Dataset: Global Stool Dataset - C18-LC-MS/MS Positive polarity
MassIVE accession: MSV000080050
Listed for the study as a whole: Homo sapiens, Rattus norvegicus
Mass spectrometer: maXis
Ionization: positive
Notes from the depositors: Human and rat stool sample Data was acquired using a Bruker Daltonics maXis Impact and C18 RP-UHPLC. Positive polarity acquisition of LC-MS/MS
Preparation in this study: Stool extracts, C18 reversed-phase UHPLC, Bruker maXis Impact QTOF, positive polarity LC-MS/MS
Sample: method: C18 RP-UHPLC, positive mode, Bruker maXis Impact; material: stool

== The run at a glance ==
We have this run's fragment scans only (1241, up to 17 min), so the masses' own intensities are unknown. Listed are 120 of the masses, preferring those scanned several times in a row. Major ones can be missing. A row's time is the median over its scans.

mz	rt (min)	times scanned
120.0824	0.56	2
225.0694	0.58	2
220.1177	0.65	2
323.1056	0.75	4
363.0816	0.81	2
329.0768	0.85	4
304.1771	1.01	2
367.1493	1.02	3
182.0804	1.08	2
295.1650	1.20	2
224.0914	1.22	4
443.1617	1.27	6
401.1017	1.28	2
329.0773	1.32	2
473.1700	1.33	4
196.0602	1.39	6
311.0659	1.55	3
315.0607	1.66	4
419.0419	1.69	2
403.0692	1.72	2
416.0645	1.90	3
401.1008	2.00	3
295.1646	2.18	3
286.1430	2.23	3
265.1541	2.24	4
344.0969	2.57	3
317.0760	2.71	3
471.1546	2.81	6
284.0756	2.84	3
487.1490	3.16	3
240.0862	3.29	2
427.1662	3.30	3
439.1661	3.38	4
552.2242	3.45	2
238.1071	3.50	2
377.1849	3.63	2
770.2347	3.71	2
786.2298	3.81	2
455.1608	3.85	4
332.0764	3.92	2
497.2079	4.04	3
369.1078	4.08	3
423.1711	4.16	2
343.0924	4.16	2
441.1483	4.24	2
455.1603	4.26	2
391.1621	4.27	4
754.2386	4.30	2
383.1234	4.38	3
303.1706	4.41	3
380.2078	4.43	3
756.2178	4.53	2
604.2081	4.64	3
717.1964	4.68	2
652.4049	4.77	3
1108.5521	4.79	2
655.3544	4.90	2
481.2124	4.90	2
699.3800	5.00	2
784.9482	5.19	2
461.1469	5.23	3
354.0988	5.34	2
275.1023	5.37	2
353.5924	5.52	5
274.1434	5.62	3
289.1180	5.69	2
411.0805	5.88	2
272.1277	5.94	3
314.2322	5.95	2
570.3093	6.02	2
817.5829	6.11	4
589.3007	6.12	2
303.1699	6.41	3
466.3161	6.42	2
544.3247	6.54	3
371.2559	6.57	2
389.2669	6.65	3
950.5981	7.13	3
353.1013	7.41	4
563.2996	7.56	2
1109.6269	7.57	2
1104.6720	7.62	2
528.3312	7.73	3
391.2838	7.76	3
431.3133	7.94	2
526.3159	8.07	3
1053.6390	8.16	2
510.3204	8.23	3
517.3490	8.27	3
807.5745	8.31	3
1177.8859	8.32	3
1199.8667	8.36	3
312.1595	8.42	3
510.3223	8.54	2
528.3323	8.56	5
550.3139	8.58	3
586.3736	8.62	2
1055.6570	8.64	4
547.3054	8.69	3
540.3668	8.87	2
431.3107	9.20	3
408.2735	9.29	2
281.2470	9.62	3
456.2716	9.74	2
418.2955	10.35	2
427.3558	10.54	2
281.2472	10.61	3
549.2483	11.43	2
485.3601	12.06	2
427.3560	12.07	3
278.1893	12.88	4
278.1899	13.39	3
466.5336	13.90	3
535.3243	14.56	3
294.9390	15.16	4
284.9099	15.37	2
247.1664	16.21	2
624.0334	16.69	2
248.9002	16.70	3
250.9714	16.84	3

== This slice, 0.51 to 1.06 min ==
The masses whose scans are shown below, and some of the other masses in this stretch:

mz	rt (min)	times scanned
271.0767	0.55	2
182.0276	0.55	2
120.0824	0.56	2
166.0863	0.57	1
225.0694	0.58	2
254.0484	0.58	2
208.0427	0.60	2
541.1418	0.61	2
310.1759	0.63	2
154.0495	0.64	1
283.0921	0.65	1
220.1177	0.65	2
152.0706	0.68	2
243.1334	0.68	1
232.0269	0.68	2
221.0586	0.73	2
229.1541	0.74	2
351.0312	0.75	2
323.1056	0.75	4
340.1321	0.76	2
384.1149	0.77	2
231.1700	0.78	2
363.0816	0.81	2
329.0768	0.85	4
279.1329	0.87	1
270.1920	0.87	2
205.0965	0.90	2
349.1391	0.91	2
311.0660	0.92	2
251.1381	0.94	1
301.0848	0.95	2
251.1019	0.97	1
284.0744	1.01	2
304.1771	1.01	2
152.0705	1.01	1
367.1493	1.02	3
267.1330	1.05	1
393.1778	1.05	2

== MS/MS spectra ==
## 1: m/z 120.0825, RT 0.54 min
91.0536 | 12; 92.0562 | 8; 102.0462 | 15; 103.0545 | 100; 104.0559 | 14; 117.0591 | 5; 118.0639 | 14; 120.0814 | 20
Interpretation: Small ions: 103.0545 C8H7+.

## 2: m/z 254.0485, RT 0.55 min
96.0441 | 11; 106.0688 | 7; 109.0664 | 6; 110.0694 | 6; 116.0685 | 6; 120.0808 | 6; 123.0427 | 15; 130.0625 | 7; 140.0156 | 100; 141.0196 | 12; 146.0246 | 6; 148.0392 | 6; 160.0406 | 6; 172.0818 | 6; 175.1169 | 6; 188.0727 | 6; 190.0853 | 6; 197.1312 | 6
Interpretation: Best ion formula, uncertain: C11H12NO4S+. Estimated probability 0.55.
Fragment ions: 96.0441 = C5H6NO+ | 120.0808 = C8H10N+ | 140.0156 = C6H6NOS+ | 148.0392 = C8H6NO2+ | 190.0853 = C11H12NO2+ (O2S lost)

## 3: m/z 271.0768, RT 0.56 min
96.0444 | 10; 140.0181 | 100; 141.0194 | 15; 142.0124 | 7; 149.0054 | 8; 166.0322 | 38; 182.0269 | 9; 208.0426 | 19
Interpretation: Not annotated.

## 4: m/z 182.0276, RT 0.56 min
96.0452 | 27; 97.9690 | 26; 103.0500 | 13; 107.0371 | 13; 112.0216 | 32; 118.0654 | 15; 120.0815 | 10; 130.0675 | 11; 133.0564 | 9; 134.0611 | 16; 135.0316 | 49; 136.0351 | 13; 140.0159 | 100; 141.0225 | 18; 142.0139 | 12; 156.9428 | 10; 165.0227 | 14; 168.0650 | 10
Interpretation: Ranked ion formulas (unconfirmed): C8H8NO2S+ 0.50. Under C8H8NO2S+: fragment formulas: 140.0159 C6H6NOS+, 118.0654 C8H8N+, 112.0216 C5H6NS+, 97.9690 C3NOS+. Precursor loses C2H2O to 140.0159.

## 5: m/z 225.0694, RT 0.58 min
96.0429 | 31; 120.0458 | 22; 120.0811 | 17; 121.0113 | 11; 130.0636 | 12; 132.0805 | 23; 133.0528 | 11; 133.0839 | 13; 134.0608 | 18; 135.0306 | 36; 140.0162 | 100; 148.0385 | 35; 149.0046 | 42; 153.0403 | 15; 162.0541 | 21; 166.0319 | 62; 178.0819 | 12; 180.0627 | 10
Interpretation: Best ion formula, uncertain: C10H13N2O2S+. This ion alone may not settle the call. Estimated probability 0.70.
Fragment ions: 120.0811 = C8H10N+ | 121.0113 = C7H5S+ | 132.0805 = C9H10N+ (CH3NO2S lost) | 133.0528 = C8H7NO+• | 135.0306 = C7H5NO2+• | 140.0162 = C6H6NOS+ (C4H7NO lost) | 148.0385 = C8H6NO2+ (C2H7NS lost) | 149.0046 = C8H5OS+ (C2H8N2O lost) | 162.0541 = C9H8NO2+ (CH5NS lost) | 166.0319 = C8H8NOS+ (C2H5NO lost)

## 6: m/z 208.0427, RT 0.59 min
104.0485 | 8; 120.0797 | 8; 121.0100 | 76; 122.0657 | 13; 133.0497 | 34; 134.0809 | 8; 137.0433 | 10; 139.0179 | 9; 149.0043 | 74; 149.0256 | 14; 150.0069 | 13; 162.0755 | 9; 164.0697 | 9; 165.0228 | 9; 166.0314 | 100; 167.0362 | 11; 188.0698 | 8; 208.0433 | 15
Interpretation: C10H10NO2S+; most likely C10H9NO2S as [M+H]+. No structure assigned. A better scan would help confirm this. Estimated probability 0.76.
Fragment ions: 104.0485 = C7H6N+ | 120.0797 = C8H10N+ (C2O2S lost) | 121.0100 = C7H5S+ (C3H5NO2 lost) | 149.0043 = C8H5OS+ (C2H5NO lost) | 164.0697 = C9H10NO2+ (CS lost) | 166.0314 = C8H8NOS+ (C2H2O lost) | 208.0433 = C10H10NO2S+ (precursor)

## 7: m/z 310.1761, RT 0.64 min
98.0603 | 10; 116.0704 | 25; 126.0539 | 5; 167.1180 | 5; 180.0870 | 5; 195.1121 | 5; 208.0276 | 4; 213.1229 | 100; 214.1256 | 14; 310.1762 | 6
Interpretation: Ranked ion formulas (unconfirmed): C15H24N3O4+ 0.42. Small ions: 167.1180 C9H15N2O+, 116.0704 C5H10NO2+, 98.0603 C5H8NO+.

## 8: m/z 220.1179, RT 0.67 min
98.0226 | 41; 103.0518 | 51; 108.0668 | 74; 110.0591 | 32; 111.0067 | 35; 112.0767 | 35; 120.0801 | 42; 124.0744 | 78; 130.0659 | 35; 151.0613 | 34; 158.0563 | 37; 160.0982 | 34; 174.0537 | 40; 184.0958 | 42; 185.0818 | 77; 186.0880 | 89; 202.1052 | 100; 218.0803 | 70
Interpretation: Best ion formula, uncertain: C9H18NO5+.

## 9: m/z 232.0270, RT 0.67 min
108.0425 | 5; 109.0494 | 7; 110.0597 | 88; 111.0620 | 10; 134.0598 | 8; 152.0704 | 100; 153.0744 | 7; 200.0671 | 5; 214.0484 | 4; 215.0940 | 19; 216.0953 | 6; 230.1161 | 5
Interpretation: Likely Paracetamol sulfate, CC(=O)Nc1ccc(OS(=O)(=O)O)cc1 (C8H9NO5S, [M+H]+). Estimated probability 0.73. Likely class: Organic sulfuric acids and derivatives.
Chance of each structure for C8H9NO5S [M+H]+: Paracetamol sulfate, CC(=O)Nc1ccc(OS(=O)(=O)O)cc1 73% | not listed 27%
Fragment ions: 110.0597 = C6H8NO+ | 134.0598 = C8H8NO+ (piece *c1ccc(NC(C)=O)cc1) | 152.0704 = C8H10NO2+ (piece *Oc1ccc(NC(C)=O)cc1)

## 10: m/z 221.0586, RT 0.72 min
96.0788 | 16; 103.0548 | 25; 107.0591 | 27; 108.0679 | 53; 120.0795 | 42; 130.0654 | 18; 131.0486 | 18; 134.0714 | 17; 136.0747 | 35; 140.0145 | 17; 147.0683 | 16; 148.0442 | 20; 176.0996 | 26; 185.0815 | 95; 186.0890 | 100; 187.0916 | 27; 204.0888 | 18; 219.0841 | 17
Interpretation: Best ion formula, uncertain: C10H10ClN4+.

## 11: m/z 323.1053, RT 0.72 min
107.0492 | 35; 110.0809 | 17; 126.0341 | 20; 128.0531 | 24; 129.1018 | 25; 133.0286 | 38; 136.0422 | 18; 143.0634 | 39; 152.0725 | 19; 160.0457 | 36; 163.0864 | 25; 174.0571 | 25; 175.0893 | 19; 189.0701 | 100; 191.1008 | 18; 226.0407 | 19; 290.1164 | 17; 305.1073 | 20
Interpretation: Best ion formula, uncertain: C15H19N2O4S+. A better scan would help confirm this.

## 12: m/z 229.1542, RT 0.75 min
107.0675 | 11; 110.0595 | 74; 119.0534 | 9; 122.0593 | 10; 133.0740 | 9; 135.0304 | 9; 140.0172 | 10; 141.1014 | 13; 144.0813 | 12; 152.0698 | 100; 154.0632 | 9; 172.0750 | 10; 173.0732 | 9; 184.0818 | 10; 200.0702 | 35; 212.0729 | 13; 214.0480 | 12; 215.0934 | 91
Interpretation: Best ion formula, uncertain: C11H21N2O3+. Estimated probability 0.57.
Fragment ions: 110.0595 = C6H8NO+ | 122.0593 = C7H8NO+ | 141.1014 = C7H13N2O+ (C4H8O2 lost) | 144.0813 = C10H10N+ | 152.0698 = C8H10NO2+

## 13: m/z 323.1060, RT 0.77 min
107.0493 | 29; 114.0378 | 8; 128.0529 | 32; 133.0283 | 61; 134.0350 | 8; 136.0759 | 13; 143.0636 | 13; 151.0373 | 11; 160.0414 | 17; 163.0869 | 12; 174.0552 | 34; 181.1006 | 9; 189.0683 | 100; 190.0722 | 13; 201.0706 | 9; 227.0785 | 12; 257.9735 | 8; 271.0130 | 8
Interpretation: Best ion formula, uncertain: C15H19N2O4S+. This ion alone may not settle the call. Estimated probability 0.86.
Fragment ions: 107.0493 = C7H7O+ | 114.0378 = C5H8NS+ | 128.0529 = C6H10NS+ | 133.0283 = C8H5O2+ | 136.0759 = C8H10NO+ | 143.0636 = C6H11N2S+ | 160.0414 = C6H10NO2S+ | 163.0869 = C9H11N2O+ | 174.0552 = C10H8NO2+ | 189.0683 = C7H13N2O2S+

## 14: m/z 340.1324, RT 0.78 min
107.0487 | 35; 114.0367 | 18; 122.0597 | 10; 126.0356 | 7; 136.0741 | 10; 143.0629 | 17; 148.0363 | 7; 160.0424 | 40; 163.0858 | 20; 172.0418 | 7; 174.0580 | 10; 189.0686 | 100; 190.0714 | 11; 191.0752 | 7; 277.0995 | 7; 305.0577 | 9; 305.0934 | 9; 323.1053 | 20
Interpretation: [M+H]+ of C15H21N3O4S; best candidate, uncertain: CC1(C)SC(CNC(=O)C(N)c2ccc(O)cc2)NC1C(=O)O. Estimated probability 0.61.
Chance of each structure for C15H21N3O4S [M+H]+: CC1(C)SC(CNC(=O)C(N)c2ccc(O)cc2)NC1C(=O)O 61% | not listed 39%
Fragment ions: 107.0487 = C7H7O+ | 114.0367 = C5H8NS+ | 122.0597 = C7H8NO+ | 143.0629 = C6H11N2S+ | 160.0424 = C6H10NO2S+ | 163.0858 = C9H11N2O+ | 172.0418 = C7H10NO2S+ | 174.0580 = C7H12NO2S+ | 189.0686 = C7H13N2O2S+ | 277.0995 = C14H17N2O2S+ (CH5NO2 lost) | 305.0934 = C15H17N2O3S+ (H2O + NH3 lost) | 323.1053 = C15H19N2O4S+ (NH3 lost)

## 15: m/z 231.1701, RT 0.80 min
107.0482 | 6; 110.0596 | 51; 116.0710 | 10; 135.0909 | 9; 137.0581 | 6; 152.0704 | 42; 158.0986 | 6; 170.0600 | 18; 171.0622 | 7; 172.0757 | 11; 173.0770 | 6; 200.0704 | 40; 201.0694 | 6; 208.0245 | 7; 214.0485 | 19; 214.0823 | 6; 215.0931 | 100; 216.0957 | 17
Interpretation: Best ion formula, uncertain: C11H23N2O3+. A better scan would help confirm this. Some main peaks are unassigned, so the spectrum may be mixed.

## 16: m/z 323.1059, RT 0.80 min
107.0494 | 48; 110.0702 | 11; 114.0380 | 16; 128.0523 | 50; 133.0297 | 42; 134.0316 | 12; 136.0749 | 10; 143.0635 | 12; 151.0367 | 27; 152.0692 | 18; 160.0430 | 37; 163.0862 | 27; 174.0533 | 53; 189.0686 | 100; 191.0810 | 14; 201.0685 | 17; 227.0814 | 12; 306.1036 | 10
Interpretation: Elutes with scan 14, and together they fit one molecule, C15H21N3O4S, as [M+H]+ there and [M+H-NH3]+ here. That would make the ion C15H19N2O4S+.
Fragment ions: 107.0494 = C7H7O+ | 128.0523 = C6H10NS+ | 136.0749 = C8H10NO+ | 143.0635 = C6H11N2S+ | 160.0430 = C6H10NO2S+ | 163.0862 = C9H11N2O+ | 189.0686 = C7H13N2O2S+ | 191.0810 = C10H11N2O2+ | 201.0685 = C8H13N2O2S+ | 227.0814 = C13H11N2O2+

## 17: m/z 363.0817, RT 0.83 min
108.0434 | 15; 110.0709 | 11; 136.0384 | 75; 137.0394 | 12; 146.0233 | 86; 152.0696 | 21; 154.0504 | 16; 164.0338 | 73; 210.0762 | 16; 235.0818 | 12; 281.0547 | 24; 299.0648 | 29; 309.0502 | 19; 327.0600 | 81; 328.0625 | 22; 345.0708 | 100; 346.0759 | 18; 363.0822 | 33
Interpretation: Ranked ion formulas (unconfirmed): C17H16FN2O4S+ 0.55. The first would be C17H15FN2O4S as [M+H]+. Under C17H16FN2O4S+: assigned product ions: 345.0708 C17H14FN2O3S+, 327.0600 C17H12FN2O2S+, 309.0502 C17H10FN2OS+, 299.0648 C16H12FN2OS+, 210.0762 C10H12NO4+, 164.0338 C8H6NO3+, 152.0696 C8H10NO2+, 136.0384 C7H6NO2+, 108.0434 C6H6NO+. Precursor loses H2O to 345.0708, 2 H2O to 327.0600, 3 H2O to 309.0502, CH2O2 + H2O to 299.0648.

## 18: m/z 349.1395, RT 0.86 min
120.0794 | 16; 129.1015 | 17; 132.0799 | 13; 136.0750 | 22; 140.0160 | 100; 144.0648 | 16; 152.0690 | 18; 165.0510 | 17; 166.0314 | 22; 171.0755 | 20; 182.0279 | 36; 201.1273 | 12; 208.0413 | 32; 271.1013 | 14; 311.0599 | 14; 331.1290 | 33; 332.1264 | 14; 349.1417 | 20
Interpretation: Best ion formula, uncertain: C17H21N2O6+. This ion alone may not settle the call.

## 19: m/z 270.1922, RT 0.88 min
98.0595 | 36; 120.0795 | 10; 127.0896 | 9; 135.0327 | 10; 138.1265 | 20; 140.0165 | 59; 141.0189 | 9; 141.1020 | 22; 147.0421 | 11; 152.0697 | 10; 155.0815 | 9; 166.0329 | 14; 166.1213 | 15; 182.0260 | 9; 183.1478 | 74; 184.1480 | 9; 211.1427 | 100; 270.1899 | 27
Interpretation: C12H24N5O2+; most likely C12H23N5O2 as [M+H]+. No structure assigned. Estimated probability 0.74. Likely class: Carboxylic acids and derivatives.
Chance of each structure for C12H23N5O2 [M+H]+: cyclo(L-Leu-Arg), CC(C)CC1NC(=O)C(CCCNC(=N)N)NC1=O 39% | CCC(C)C1NC(=O)C(CCCNC(=N)N)NC1=O (in silico) 5% | not listed 56%
Fragment ions: 98.0595 = C5H8NO+ | 120.0795 = C8H10N+ | 138.1265 = C9H16N+ | 141.1020 = C7H13N2O+ | 147.0421 = C7H5N3O+• | 152.0697 = C8H10NO2+ | 155.0815 = C7H11N2O2+ | 183.1478 = C10H19N2O+ (C2H5N3O lost) | 211.1427 = C11H19N2O2+ (CH5N3 lost) | 270.1899 = C12H24N5O2+ (precursor)

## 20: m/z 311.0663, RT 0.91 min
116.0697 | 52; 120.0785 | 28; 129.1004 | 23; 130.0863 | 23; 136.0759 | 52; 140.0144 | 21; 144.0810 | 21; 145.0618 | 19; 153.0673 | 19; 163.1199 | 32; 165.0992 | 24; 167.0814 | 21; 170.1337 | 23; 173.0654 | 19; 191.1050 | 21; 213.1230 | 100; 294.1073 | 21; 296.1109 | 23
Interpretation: Ion formula C16H11N2O5+; adduct and structure open. This ion alone may not settle the call. Some main peaks are unassigned, so the spectrum may be mixed.

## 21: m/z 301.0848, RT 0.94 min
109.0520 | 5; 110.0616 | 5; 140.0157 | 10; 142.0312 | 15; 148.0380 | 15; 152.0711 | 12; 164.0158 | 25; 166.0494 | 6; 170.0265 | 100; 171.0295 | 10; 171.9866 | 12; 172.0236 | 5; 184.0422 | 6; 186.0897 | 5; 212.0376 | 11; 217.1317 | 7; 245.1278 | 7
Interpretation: Best ion formula, uncertain: C12H17N2O5S+. Estimated probability 0.59.
Fragment ions: 140.0157 = C6H6NOS+ | 142.0312 = C6H8NOS+ | 148.0380 = C8H6NO2+ | 152.0711 = C8H10NO2+ | 164.0158 = C8H6NOS+ | 166.0494 = C8H8NO3+ | 170.0265 = C7H8NO2S+ | 172.0236 = C6H6NO5+ | 184.0422 = C8H10NO2S+ | 212.0376 = C9H10NO3S+ (C3H7NO2 lost)

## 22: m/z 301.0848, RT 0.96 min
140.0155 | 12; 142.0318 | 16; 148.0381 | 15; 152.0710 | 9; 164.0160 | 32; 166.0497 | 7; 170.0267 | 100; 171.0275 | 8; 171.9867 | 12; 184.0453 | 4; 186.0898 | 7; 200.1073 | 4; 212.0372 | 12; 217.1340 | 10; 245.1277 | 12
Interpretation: Best ion formula, uncertain: C12H17N2O5S+. Estimated probability 0.59.
Fragment ions: 140.0155 = C6H6NOS+ | 142.0318 = C6H8NOS+ | 148.0381 = C8H6NO2+ | 152.0710 = C8H10NO2+ | 164.0160 = C8H6NOS+ | 166.0497 = C8H8NO3+ | 170.0267 = C7H8NO2S+ | 212.0372 = C9H10NO3S+ (C3H7NO2 lost)

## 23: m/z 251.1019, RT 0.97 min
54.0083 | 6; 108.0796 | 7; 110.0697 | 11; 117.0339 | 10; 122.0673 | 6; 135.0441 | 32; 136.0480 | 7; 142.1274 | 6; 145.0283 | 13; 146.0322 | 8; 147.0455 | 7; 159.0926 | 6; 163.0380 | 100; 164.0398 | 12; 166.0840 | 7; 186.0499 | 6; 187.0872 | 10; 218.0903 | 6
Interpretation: C12H15N2O4+; most likely C12H14N2O4 as [M+H]+. No structure assigned. Estimated probability 0.76.
Fragment ions: 108.0796 = C7H10N+ | 117.0339 = C8H5O+ | 135.0441 = C8H7O2+ | 145.0283 = C9H5O2+ | 163.0380 = C9H7O3+ (C3H8N2O lost) | 187.0872 = C11H11N2O+ (CH2O2 + H2O lost)

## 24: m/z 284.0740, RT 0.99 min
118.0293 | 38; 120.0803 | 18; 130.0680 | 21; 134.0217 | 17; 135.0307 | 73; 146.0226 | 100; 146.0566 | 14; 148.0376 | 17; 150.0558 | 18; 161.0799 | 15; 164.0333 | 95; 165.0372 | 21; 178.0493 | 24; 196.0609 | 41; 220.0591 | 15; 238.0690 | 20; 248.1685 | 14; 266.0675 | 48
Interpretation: Precursor loses CH2O2 to 238.0690. Small ions: 120.0803 C8H10N+. Commonly read as 120.0803 (phenylalanine immonium), though other structures fit.

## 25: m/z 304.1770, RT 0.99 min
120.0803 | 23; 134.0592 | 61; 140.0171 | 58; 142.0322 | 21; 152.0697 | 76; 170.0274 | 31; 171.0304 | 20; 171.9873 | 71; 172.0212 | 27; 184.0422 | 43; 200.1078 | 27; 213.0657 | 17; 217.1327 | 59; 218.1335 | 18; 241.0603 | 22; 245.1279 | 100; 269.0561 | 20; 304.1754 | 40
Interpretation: Best ion formula, uncertain: C14H26NO6+. A better scan would help confirm this.

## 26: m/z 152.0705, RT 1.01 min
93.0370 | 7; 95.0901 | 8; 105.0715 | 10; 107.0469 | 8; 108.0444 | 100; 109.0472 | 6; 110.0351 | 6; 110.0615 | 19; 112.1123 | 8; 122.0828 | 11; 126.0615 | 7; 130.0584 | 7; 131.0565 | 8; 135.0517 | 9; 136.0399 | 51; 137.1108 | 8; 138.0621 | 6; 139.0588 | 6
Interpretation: C8H10NO2+; most likely C8H9NO2 as [M+H]+. No structure assigned. Estimated probability 0.82.
Fragment ions: 108.0444 = C6H6NO+ (C2H4O lost) | 136.0399 = C7H6NO2+ (CH4 lost)

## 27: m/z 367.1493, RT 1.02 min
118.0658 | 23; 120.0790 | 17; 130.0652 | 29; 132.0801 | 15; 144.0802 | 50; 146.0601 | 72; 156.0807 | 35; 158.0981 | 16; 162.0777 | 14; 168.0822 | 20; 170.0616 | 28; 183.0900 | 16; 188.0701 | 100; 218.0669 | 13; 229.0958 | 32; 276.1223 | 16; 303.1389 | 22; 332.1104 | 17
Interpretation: [M+H]+ of C17H22N2O7; best candidate, uncertain: 1-beta-D-Glucopyranosyl-L-tryptophan, NC(Cc1cn(C2OC(CO)C(O)C(O)C2O)c2ccccc12)C(=O)O. Estimated probability 0.67. Likely class: Nucleoside and nucleotide analogues.
Chance of each structure for C17H22N2O7 [M+H]+: 1-beta-D-Glucopyranosyl-L-tryptophan, NC(Cc1cn(C2OC(CO)C(O)C(O)C2O)c2ccccc12)C(=O)O 67% | Tryptophan 2-C-mannoside, NC(Cc1c(C2OC(CO)C(O)C(O)C2O)[nH]c2ccccc12)C(=O)O 9% | not listed 24%
Fragment ions: 118.0658 = C8H8N+ | 130.0652 = C9H8N+ | 132.0801 = C9H10N+ | 144.0802 = C10H10N+ | 146.0601 = C9H8NO+ | 156.0807 = C11H10N+ | 162.0777 = C9H10N2O+• | 188.0701 = C11H10NO2+ | 218.0669 = C11H10N2O3+• | 229.0958 = C13H13N2O2+ | 276.1223 = C15H18NO4+ (C2H5NO3 lost) | 332.1104 = C17H18NO6+ (H2O + NH3 lost)

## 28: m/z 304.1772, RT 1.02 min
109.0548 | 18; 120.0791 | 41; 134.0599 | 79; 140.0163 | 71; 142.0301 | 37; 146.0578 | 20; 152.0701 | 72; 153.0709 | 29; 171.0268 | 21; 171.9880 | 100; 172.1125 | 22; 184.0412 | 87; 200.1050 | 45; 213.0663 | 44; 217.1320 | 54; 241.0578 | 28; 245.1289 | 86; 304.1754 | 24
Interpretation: Small ions: 172.1125 C12H14N+.

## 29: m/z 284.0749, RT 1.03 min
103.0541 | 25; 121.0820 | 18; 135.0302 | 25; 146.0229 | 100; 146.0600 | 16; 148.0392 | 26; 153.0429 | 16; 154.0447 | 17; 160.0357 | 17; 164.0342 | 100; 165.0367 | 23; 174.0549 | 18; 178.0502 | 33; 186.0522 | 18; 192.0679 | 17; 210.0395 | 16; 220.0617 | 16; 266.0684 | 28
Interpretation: Ranked ion formulas (unconfirmed): C12H14NO7+ 0.46. Small ions: 103.0541 C8H7+.

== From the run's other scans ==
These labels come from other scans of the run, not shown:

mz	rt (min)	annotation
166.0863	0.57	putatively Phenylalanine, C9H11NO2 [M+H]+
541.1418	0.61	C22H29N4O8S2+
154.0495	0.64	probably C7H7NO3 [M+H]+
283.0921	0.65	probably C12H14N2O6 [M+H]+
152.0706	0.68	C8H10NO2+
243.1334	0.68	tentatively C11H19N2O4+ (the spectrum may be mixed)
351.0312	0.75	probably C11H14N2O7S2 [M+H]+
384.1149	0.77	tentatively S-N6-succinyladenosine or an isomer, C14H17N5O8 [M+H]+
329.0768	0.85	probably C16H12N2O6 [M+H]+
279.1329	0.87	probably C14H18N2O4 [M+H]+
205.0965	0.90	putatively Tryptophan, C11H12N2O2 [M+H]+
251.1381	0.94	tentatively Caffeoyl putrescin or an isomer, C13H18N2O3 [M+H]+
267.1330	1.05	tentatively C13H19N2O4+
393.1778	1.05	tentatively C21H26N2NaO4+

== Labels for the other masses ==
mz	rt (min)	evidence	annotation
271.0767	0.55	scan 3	unlabelled
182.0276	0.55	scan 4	unlabelled
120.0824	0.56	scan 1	unlabelled
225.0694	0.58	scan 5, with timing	probably [M+NH4]+ of the molecule that gives 208.0427 (C10H9NO2S)
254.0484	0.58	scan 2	tentatively C11H12NO4S+
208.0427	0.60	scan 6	probably C10H9NO2S [M+H]+
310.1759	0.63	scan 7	unlabelled
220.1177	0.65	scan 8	tentatively C9H18NO5+
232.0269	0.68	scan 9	likely Paracetamol sulfate, C8H9NO5S [M+H]+
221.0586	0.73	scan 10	tentatively C10H10ClN4+
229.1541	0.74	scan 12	tentatively C11H21N2O3+
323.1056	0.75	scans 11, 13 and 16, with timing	probably [M+H-NH3]+ of the molecule that gives 340.1321 (tentatively CC1(C)SC(CNC(=O)C(N)c2ccc(O)cc2)NC1C(=O)O)
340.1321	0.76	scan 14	tentatively CC1(C)SC(CNC(=O)C(N)c2ccc(O)cc2)NC1C(=O)O, C15H21N3O4S [M+H]+
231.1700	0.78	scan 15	tentatively C11H23N2O3+ (the spectrum may be mixed)
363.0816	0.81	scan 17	unlabelled
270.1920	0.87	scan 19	probably C12H23N5O2 [M+H]+
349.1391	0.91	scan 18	tentatively C17H21N2O6+
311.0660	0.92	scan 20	probably C16H11N2O5+ (the spectrum may be mixed)
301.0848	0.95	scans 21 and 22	tentatively C12H17N2O5S+
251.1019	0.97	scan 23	probably C12H14N2O4 [M+H]+
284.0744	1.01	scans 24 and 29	unlabelled
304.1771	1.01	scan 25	tentatively C14H26NO6+
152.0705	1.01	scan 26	probably C8H9NO2 [M+H]+
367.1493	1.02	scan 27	tentatively 1-beta-D-Glucopyranosyl-L-tryptophan, C17H22N2O7 [M+H]+

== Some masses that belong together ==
- At 0.60 min, 2 masses probably come from one molecule, C10H9NO2S: 208.0427 [M+H]+ and 225.0694 [M+NH4]+.
- At 0.76 min, 2 masses probably come from one molecule, tentatively CC1(C)SC(CNC(=O)C(N)c2ccc(O)cc2)NC1C(=O)O (C15H21N3O4S): 340.1321 [M+H]+ and 323.1056 [M+H-NH3]+.